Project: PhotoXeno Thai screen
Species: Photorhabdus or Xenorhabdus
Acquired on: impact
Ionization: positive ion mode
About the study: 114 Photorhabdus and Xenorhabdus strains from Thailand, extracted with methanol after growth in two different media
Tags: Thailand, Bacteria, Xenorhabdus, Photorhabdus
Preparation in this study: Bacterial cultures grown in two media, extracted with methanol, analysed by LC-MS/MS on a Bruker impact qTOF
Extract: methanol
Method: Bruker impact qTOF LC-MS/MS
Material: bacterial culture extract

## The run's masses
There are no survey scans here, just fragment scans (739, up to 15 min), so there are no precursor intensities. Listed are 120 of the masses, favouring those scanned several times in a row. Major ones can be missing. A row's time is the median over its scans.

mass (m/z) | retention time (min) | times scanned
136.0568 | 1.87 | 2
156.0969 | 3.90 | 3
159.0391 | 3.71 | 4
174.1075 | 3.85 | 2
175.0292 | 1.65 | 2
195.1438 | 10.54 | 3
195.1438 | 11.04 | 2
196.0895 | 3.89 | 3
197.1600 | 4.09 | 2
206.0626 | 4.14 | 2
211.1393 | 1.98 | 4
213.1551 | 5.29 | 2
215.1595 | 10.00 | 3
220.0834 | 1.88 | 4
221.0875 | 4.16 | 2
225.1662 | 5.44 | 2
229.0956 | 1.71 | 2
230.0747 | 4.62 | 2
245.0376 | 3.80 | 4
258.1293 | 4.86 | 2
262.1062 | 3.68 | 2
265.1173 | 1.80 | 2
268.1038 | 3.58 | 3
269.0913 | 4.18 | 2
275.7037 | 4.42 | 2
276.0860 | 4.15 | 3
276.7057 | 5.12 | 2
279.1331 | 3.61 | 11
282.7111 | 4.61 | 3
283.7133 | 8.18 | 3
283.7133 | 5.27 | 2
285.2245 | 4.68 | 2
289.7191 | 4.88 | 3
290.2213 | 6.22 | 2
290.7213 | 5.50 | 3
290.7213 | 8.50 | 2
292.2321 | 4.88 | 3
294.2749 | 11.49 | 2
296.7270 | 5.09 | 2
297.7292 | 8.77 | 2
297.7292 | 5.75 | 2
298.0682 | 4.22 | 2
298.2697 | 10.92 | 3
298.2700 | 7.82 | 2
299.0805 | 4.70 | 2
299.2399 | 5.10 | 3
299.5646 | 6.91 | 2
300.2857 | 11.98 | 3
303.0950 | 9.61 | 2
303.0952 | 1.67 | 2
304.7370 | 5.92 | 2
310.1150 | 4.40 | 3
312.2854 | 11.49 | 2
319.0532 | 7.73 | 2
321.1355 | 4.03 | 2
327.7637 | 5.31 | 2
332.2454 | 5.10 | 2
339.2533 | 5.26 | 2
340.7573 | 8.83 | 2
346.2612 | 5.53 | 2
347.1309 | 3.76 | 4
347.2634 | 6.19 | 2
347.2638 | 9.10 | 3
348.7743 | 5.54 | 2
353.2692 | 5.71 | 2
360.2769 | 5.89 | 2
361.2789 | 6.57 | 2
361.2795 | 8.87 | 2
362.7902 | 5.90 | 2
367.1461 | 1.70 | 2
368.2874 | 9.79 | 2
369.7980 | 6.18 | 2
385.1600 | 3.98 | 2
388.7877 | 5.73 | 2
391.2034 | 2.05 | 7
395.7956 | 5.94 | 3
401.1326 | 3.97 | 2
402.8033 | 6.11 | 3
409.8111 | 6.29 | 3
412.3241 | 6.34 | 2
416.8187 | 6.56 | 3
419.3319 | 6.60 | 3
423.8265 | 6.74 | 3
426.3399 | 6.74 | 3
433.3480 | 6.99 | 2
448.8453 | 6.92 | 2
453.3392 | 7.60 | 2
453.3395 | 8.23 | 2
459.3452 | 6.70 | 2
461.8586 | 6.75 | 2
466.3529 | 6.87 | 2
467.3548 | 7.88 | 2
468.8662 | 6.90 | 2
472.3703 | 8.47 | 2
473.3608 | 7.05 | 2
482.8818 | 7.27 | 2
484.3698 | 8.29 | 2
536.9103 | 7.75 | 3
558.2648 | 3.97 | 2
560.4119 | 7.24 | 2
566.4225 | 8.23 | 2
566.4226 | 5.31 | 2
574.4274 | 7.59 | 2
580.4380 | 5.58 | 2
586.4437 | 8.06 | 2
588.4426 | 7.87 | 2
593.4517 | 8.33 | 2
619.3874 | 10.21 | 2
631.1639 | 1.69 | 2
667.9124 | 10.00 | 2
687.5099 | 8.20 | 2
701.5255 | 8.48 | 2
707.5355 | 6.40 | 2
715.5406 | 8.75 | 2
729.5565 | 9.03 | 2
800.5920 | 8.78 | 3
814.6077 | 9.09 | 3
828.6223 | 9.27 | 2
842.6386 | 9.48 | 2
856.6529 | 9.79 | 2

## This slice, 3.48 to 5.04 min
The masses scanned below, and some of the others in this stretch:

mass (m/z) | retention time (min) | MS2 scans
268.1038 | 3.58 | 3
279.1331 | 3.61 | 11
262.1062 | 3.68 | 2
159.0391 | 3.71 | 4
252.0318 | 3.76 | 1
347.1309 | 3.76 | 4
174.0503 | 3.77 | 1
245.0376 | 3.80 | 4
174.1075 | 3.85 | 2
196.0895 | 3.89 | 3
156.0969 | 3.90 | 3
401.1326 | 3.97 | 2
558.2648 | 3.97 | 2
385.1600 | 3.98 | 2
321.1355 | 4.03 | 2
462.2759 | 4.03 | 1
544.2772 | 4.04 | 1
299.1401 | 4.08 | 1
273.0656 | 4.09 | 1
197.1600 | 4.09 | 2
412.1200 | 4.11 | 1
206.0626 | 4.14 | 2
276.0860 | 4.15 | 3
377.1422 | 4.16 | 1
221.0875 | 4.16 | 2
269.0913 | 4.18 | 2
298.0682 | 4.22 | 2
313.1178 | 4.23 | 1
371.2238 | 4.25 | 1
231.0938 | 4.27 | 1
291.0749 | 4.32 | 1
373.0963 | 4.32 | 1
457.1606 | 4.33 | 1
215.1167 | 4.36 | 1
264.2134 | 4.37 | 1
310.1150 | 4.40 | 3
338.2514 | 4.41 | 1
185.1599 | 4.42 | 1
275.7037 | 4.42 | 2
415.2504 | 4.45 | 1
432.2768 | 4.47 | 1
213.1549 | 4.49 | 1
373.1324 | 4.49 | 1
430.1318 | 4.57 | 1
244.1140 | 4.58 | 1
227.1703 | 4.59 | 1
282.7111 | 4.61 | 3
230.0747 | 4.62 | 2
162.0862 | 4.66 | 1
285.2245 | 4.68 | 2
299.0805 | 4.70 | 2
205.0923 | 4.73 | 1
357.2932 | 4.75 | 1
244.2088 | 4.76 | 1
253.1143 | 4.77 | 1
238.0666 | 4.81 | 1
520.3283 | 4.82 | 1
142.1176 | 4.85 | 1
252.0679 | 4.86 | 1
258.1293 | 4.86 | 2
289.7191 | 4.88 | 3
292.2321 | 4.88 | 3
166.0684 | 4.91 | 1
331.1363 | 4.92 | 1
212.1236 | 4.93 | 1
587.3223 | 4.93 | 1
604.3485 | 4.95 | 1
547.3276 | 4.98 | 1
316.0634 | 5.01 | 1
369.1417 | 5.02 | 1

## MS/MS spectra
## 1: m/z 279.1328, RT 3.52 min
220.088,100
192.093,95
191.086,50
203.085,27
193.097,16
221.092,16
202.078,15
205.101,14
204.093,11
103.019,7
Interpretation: Tentative formulas, best first: C11H23N2O4S+ 0.21. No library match.

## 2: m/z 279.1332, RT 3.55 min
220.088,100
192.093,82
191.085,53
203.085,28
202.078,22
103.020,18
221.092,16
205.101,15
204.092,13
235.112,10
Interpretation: Tentative formulas, best first: C19H19O2+ 0.18. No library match.

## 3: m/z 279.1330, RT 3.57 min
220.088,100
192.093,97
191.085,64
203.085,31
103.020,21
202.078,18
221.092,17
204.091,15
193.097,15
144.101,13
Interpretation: Tentative formulas, best first: C11H23N2O4S+ 0.24. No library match.

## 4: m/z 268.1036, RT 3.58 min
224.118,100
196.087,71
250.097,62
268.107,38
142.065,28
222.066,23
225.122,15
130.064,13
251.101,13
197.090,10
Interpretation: Ion C15H14N3O2+, likely [M+H]+ of C15H13N3O2; structure open.
Peak formulas, by exact mass:
m/z 268.107 C15H14N3O2+ precursor
m/z 250.097 C15H12N3O+ loss of H2O
m/z 224.118 C14H14N3+ loss of CO2
m/z 196.087 C12H10N3+ loss of C3H4O2
m/z 142.065 C10H8N+
m/z 130.064 C9H8N+
Possible structures for C15H13N3O2 [M+H]+ (probability):
O=C(O)c1c(-c2c[nH]c3ccccc23)nc2n1CCC2 (in silico): 0.13
not listed: 0.87

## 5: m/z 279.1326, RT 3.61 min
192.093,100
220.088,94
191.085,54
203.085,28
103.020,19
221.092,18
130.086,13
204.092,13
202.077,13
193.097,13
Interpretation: Tentative formulas, best first: C11H23N2O4S+ 0.28. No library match.

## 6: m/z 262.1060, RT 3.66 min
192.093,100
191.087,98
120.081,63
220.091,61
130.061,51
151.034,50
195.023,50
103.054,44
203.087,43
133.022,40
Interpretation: No confident formula. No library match.

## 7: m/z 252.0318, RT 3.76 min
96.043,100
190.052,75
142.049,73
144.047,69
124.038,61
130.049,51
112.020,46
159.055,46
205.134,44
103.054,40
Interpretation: No confident formula. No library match.

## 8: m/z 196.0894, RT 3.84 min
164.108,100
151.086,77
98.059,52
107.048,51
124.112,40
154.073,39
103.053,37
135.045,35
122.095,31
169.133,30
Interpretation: No confident formula. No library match.

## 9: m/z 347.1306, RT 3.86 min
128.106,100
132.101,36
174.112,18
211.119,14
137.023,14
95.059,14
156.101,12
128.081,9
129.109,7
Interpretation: Ion C16H19N4O5+, likely [M+H]+ of C16H18N4O5; structure open. Class: Carboxylic acids and derivatives. A better scan would help confirm this.
Peak formulas, by exact mass:
m/z 211.119 C9H15N4O2+
m/z 156.101 C8H14NO2+
m/z 137.023 C7H5O3+
m/z 132.101 C6H14NO2+
m/z 128.106 C7H14NO+
m/z 128.081 C5H10N3O+
m/z 95.059 C5H7N2+
Possible structures for C16H18N4O5 [M+H]+ (probability):
CC1OC(c2cccc(O)c2O)=NC1C(=O)N(O)CCc1c[nH]cn1: 0.22
OPV, CC1ON(CCc2cnc[nH]2)C(=O)C1NC(=O)c1cccc(O)c1O: 0.16
not listed: 0.62

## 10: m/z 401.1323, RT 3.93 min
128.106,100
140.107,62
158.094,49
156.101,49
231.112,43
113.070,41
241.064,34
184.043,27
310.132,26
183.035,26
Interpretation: No confident formula. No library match.

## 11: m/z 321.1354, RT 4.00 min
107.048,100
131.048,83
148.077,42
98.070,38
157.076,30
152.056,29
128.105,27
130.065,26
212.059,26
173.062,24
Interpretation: Tentative formulas, best first: C15H21N4O2S+ 0.15. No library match.

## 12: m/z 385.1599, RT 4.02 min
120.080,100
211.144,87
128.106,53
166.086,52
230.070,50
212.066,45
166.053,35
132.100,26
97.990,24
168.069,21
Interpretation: No confident formula. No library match.

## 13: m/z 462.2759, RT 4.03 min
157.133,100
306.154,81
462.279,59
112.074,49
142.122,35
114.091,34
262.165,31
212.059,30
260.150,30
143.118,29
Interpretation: No confident formula. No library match.

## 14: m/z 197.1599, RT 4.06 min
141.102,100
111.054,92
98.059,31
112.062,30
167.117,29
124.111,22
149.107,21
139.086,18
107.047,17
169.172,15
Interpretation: No confident formula. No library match.

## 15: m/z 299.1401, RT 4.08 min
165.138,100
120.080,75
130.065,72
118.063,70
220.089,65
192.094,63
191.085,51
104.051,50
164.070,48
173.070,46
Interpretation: Tentative formulas, best first: C14H23N2O3S+ 0.28. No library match.

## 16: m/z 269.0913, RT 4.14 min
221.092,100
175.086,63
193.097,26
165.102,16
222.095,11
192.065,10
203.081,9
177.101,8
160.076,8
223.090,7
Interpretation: Tentative formulas, best first: C15H13N2O3+ 0.46; C12H17N2O3S+ 0.08. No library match.

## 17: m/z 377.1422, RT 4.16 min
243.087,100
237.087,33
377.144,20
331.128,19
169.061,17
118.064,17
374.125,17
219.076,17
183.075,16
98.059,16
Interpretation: [M+H]+ of C17H20N4O6; best candidate, uncertain: Riboflavin, Cc1cc2nc3c(=O)[nH]c(=O)nc-3n(CC(O)C(O)C(O)CO)c2cc1C.
Peak formulas, by exact mass:
m/z 377.144 C17H21N4O6+ precursor
m/z 219.076 C11H11N2O3+
m/z 183.075 C8H11N2O3+
m/z 169.061 C7H9N2O3+
m/z 118.064 C8H8N+
m/z 98.059 C5H8NO+
Possible structures for C17H20N4O6 [M+H]+ (probability):
Riboflavin, Cc1cc2nc3c(=O)[nH]c(=O)nc-3n(CC(O)C(O)C(O)CO)c2cc1C: 0.61
not listed: 0.39

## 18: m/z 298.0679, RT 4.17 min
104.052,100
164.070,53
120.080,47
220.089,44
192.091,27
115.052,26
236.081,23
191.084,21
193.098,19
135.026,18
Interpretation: No confident formula. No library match.

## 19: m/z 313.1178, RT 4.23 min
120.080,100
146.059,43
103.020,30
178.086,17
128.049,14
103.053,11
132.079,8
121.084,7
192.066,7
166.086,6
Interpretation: Ion C14H21N2O4S+, likely [M+H]+ of C14H20N2O4S; structure open.
Peak formulas, by exact mass:
m/z 178.086 C10H12NO2+
m/z 166.086 C9H12NO2+
m/z 146.059 C9H8NO+
m/z 132.079 C9H10N+
m/z 128.049 C9H6N+
m/z 120.080 C8H10N+
m/z 103.053 C8H7+
m/z 103.020 C4H7OS+
Possible structures for C14H20N2O4S [M+H]+ (probability):
CSCC(N)C(O)C(=O)NC(Cc1ccccc1)C(=O)O (in silico): 0.10
not listed: 0.90

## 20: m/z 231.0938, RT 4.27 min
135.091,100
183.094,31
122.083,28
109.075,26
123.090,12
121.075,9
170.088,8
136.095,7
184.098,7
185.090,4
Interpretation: Best ion formula, uncertain: C13H15N2S+.
Peak formulas, by exact mass:
m/z 135.091 C8H11N2+ loss of C5H4S
m/z 123.090 C7H11N2+
m/z 121.075 C7H9N2+
m/z 109.075 C6H9N2+

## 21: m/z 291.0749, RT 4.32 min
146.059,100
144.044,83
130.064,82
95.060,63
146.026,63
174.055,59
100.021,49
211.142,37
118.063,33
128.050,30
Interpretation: No confident formula. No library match.

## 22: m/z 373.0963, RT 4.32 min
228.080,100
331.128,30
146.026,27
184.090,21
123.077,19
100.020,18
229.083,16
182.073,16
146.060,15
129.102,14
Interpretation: No confident formula. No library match.

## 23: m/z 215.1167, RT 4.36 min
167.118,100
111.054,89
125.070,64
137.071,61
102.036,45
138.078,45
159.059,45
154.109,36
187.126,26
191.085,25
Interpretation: Neutral losses: C6H6 to 137.071. Tentative formulas, best first: C13H15N2O+ 0.69. Top candidate: [M+H]+ of C13H14N2O. If C13H15N2O+: fragments: 137.071 C7H9N2O+, 125.070 C6H9N2O+, 111.054 C5H7N2O+. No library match.

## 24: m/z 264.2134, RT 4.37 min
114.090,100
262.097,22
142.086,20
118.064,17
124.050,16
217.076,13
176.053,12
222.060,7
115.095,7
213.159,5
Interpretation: Tentative formulas, best first: C13H30NO4+ 0.17. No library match.

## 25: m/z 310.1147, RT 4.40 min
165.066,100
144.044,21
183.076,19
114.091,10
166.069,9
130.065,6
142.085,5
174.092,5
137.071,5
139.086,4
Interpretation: Best ion formula, uncertain: C15H17N3NaO3+. Another ion of the same compound would help confirm this.
Peak formulas, by exact mass:
m/z 174.092 C11H12NO+
m/z 144.044 C9H6NO+
m/z 142.085 C7H12NO2+
m/z 137.071 C7H9N2O+
m/z 130.065 C9H8N+
m/z 114.091 C6H12NO+

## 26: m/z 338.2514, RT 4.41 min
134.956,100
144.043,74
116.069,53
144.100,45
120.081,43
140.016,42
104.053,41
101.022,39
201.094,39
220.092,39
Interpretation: Small ions: 116.069 C5H10NO2+. No confident formula. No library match.

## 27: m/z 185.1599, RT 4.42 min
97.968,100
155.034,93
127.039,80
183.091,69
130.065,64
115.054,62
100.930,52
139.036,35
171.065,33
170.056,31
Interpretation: No confident formula. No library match.

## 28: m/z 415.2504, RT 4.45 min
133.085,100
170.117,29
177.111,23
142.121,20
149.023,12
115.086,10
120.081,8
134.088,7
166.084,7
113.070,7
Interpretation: Tentatively Nonaethylene glycol, OCCOCCOCCOCCOCCOCCOCCOCCOCCO or a related isomer (C18H38O10, [M+H]+). Another ion of the same compound would help confirm this.
Peak formulas, by exact mass:
m/z 177.111 C8H17O4+
m/z 149.023 C8H5O3+
m/z 133.085 C6H13O3+

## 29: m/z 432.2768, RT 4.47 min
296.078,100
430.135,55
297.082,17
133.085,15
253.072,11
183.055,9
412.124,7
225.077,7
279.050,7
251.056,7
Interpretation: Elutes with scan 28, and together they fit one molecule, C18H38O10, as [M+H]+ there and [M+NH4]+ here. So this ion is probably C18H42NO10+.

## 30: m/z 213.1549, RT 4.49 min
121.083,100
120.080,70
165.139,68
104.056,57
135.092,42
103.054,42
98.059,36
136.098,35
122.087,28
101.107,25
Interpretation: Small ions: 101.107 C5H13N2+. No confident formula. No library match.

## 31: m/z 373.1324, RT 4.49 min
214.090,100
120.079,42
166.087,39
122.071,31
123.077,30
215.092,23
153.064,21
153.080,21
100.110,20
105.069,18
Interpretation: Small ions: 100.110 C6H14N+. Tentative formulas, best first: C18H21N4O3S+ 0.09; C20H19F2N2O3+ 0.08. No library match.

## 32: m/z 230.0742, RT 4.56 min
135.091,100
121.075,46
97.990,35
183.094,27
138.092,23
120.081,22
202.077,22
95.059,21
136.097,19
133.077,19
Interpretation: No confident formula. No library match.

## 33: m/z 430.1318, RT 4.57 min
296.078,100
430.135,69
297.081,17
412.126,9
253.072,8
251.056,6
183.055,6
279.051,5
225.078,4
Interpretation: Likely O=c1[nH]c(=O)c2nc(-c3c[nH]c4ccccc34)c(=O)n(CC(O)C(O)C(O)CO)c2[nH]1 (C19H19N5O7, [M+H]+). Class: Pteridines and derivatives.
Peak formulas, by exact mass:
m/z 430.135 C19H20N5O7+ precursor
m/z 412.126 C19H18N5O6+ loss of H2O
m/z 183.055 C11H7N2O+
Possible structures for C19H19N5O7 [M+H]+ (probability):
O=c1[nH]c(=O)c2nc(-c3c[nH]c4ccccc34)c(=O)n(CC(O)C(O)C(O)CO)c2[nH]1: 0.74
not listed: 0.26

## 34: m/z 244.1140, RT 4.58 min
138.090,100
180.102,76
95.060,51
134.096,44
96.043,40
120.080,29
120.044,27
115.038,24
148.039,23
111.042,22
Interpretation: Ion C11H18NO5+, likely [M+H]+ of C11H17NO5; structure open. A better scan would help confirm this.
Peak formulas, by exact mass:
m/z 180.102 C10H14NO2+ loss of CH2O2 + H2O
m/z 148.039 C8H6NO2+
m/z 138.090 C8H12NO+
m/z 134.096 C9H12N+
m/z 120.080 C8H10N+
m/z 120.044 C7H6NO+
m/z 115.038 C5H7O3+
m/z 111.042 C6H7O2+
m/z 96.043 C5H6NO+

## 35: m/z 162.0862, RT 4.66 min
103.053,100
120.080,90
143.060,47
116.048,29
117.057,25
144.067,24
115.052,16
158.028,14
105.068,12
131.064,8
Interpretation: No confident formula. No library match.

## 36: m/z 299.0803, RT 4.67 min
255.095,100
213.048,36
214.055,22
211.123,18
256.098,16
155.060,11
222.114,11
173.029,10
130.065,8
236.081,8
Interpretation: Best ion formula, uncertain: C16H15N2O2S+.
Peak formulas, by exact mass:
m/z 255.095 C15H15N2S+ loss of CO2
m/z 213.048 C12H9N2S+ loss of C4H6O2
m/z 211.123 C14H15N2+ loss of C2O2S
m/z 155.060 C10H7N2+
m/z 130.065 C9H8N+

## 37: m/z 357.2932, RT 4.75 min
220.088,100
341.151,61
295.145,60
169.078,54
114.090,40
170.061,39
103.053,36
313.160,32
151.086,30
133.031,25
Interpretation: No confident formula. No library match.

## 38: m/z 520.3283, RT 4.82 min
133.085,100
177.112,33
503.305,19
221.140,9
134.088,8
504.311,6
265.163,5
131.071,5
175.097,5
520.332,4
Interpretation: Likely undecaethylene glycol, OCCOCCOCCOCCOCCOCCOCCOCCOCCOCCOCCO (C22H46O12, [M+NH4]+). Class: Organooxygen compounds.
Peak formulas, by exact mass:
m/z 520.332 C22H50NO12+ precursor
m/z 503.305 C22H47O12+ loss of NH3
m/z 265.163 C12H25O6+ (*CCOCCOCCOCCOCCOCCO)
m/z 177.112 C8H17O4+ (*CCOCCOCCOCCO)
m/z 175.097 C8H15O4+
m/z 133.085 C6H13O3+ (*CCOCCOCCO)
m/z 131.071 C6H11O3+
Possible structures for C22H46O12 [M+NH4]+ (probability):
undecaethylene glycol, OCCOCCOCCOCCOCCOCCOCCOCCOCCOCCOCCO: 0.84
not listed: 0.16

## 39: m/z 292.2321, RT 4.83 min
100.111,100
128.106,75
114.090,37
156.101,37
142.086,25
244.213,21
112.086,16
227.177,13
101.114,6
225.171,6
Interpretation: Small ions: 100.111 C6H14N+. No confident formula. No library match.

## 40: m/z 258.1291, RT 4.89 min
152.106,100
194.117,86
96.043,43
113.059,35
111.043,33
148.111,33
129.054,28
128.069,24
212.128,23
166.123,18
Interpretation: Ion C12H20NO5+, likely [M+H]+ of C12H19NO5; structure open.
Peak formulas, by exact mass:
m/z 212.128 C11H18NO3+ loss of CH2O2
m/z 194.117 C11H16NO2+ loss of CH2O2 + H2O
m/z 166.123 C10H16NO+ loss of C2H4O4
m/z 152.106 C9H14NO+
m/z 148.111 C10H14N+
m/z 129.054 C6H9O3+
m/z 128.069 C6H10NO2+
m/z 113.059 C6H9O2+
m/z 111.043 C6H7O2+
m/z 96.043 C5H6NO+

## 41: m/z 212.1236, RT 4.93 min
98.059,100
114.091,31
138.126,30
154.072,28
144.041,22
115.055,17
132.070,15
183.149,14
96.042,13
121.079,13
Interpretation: No confident formula. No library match.

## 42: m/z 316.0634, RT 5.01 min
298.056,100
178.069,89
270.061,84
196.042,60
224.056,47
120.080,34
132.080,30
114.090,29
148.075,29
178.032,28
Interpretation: Best formula C12H13NO9 as [M+H]+; not identified further.
Peak formulas, by exact mass:
m/z 298.056 C12H12NO8+ loss of H2O
m/z 270.061 C11H12NO7+ loss of CH2O2
m/z 224.056 C10H10NO5+ loss of C2H4O4
m/z 196.042 C5H10NO7+
m/z 178.032 C5H8NO6+
m/z 148.075 C9H10NO+
m/z 132.080 C9H10N+
m/z 120.080 C8H10N+

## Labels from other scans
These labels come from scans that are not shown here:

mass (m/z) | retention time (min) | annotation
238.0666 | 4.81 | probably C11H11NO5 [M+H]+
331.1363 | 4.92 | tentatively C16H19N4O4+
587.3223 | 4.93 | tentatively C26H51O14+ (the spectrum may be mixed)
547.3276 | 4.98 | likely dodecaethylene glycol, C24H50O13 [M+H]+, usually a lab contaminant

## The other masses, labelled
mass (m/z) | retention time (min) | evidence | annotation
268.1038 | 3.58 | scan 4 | probably C15H13N3O2 [M+H]+
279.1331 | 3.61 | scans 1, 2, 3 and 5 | unknown
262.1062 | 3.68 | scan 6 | unknown
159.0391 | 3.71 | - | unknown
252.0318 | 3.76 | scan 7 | unknown
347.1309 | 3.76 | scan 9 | probably C16H18N4O5 [M+H]+
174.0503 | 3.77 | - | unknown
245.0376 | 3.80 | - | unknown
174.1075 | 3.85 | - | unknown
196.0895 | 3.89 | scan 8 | unknown
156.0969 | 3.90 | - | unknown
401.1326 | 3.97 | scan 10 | unknown
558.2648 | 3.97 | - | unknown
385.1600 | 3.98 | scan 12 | unknown
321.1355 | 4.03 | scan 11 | unknown
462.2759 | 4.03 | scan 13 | unknown
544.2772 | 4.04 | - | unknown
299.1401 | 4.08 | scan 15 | unknown
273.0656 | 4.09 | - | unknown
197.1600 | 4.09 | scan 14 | unknown
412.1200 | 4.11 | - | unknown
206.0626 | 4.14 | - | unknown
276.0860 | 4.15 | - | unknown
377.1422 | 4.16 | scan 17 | tentatively Riboflavin, C17H20N4O6 [M+H]+
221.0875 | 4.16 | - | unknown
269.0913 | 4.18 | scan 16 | unknown
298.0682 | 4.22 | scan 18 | unknown
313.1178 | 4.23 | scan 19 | probably C14H20N2O4S [M+H]+
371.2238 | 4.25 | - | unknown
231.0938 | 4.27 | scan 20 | tentatively C13H15N2S+
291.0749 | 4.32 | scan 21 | unknown
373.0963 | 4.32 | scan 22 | unknown
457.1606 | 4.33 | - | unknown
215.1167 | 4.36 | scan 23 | unknown
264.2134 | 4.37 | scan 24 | unknown
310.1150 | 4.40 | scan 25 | tentatively C15H17N3NaO3+
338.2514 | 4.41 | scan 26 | unknown
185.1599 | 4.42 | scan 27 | unknown
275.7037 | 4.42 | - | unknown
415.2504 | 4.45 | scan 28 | tentatively Nonaethylene glycol or an isomer, C18H38O10 [M+H]+, usually a lab contaminant
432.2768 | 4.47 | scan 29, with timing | probably [M+NH4]+ of the molecule that gives 415.2504 (tentatively Nonaethylene glycol or an isomer), usually a lab contaminant
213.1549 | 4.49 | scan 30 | unknown
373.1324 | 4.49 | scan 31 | unknown
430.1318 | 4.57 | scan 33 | likely O=c1[nH]c(=O)c2nc(-c3c[nH]c4ccccc34)c(=O)n(CC(O)C(O)C(O)CO)c2[nH]1, C19H19N5O7 [M+H]+
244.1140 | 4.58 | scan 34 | probably C11H17NO5 [M+H]+
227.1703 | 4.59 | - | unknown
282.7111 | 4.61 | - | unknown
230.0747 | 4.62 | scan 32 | unknown
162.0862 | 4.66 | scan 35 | unknown
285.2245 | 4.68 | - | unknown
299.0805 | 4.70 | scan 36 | tentatively C16H15N2O2S+
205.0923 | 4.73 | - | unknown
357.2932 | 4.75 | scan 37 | unknown
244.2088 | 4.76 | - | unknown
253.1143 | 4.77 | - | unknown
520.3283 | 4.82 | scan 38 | likely undecaethylene glycol, C22H46O12 [M+NH4]+, usually a lab contaminant
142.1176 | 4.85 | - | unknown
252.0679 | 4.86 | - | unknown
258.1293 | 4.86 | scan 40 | probably C12H19NO5 [M+H]+
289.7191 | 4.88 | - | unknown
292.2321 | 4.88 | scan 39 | unknown
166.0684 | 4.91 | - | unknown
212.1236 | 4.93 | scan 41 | unknown
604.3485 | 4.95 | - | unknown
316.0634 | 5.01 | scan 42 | probably C12H13NO9 [M+H]+
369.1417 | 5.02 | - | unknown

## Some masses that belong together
- At 4.45 min, 2 masses probably come from one molecule, tentatively Nonaethylene glycol or an isomer (C18H38O10), usually a lab contaminant: 415.2504 [M+H]+ and 432.2768 [M+NH4]+.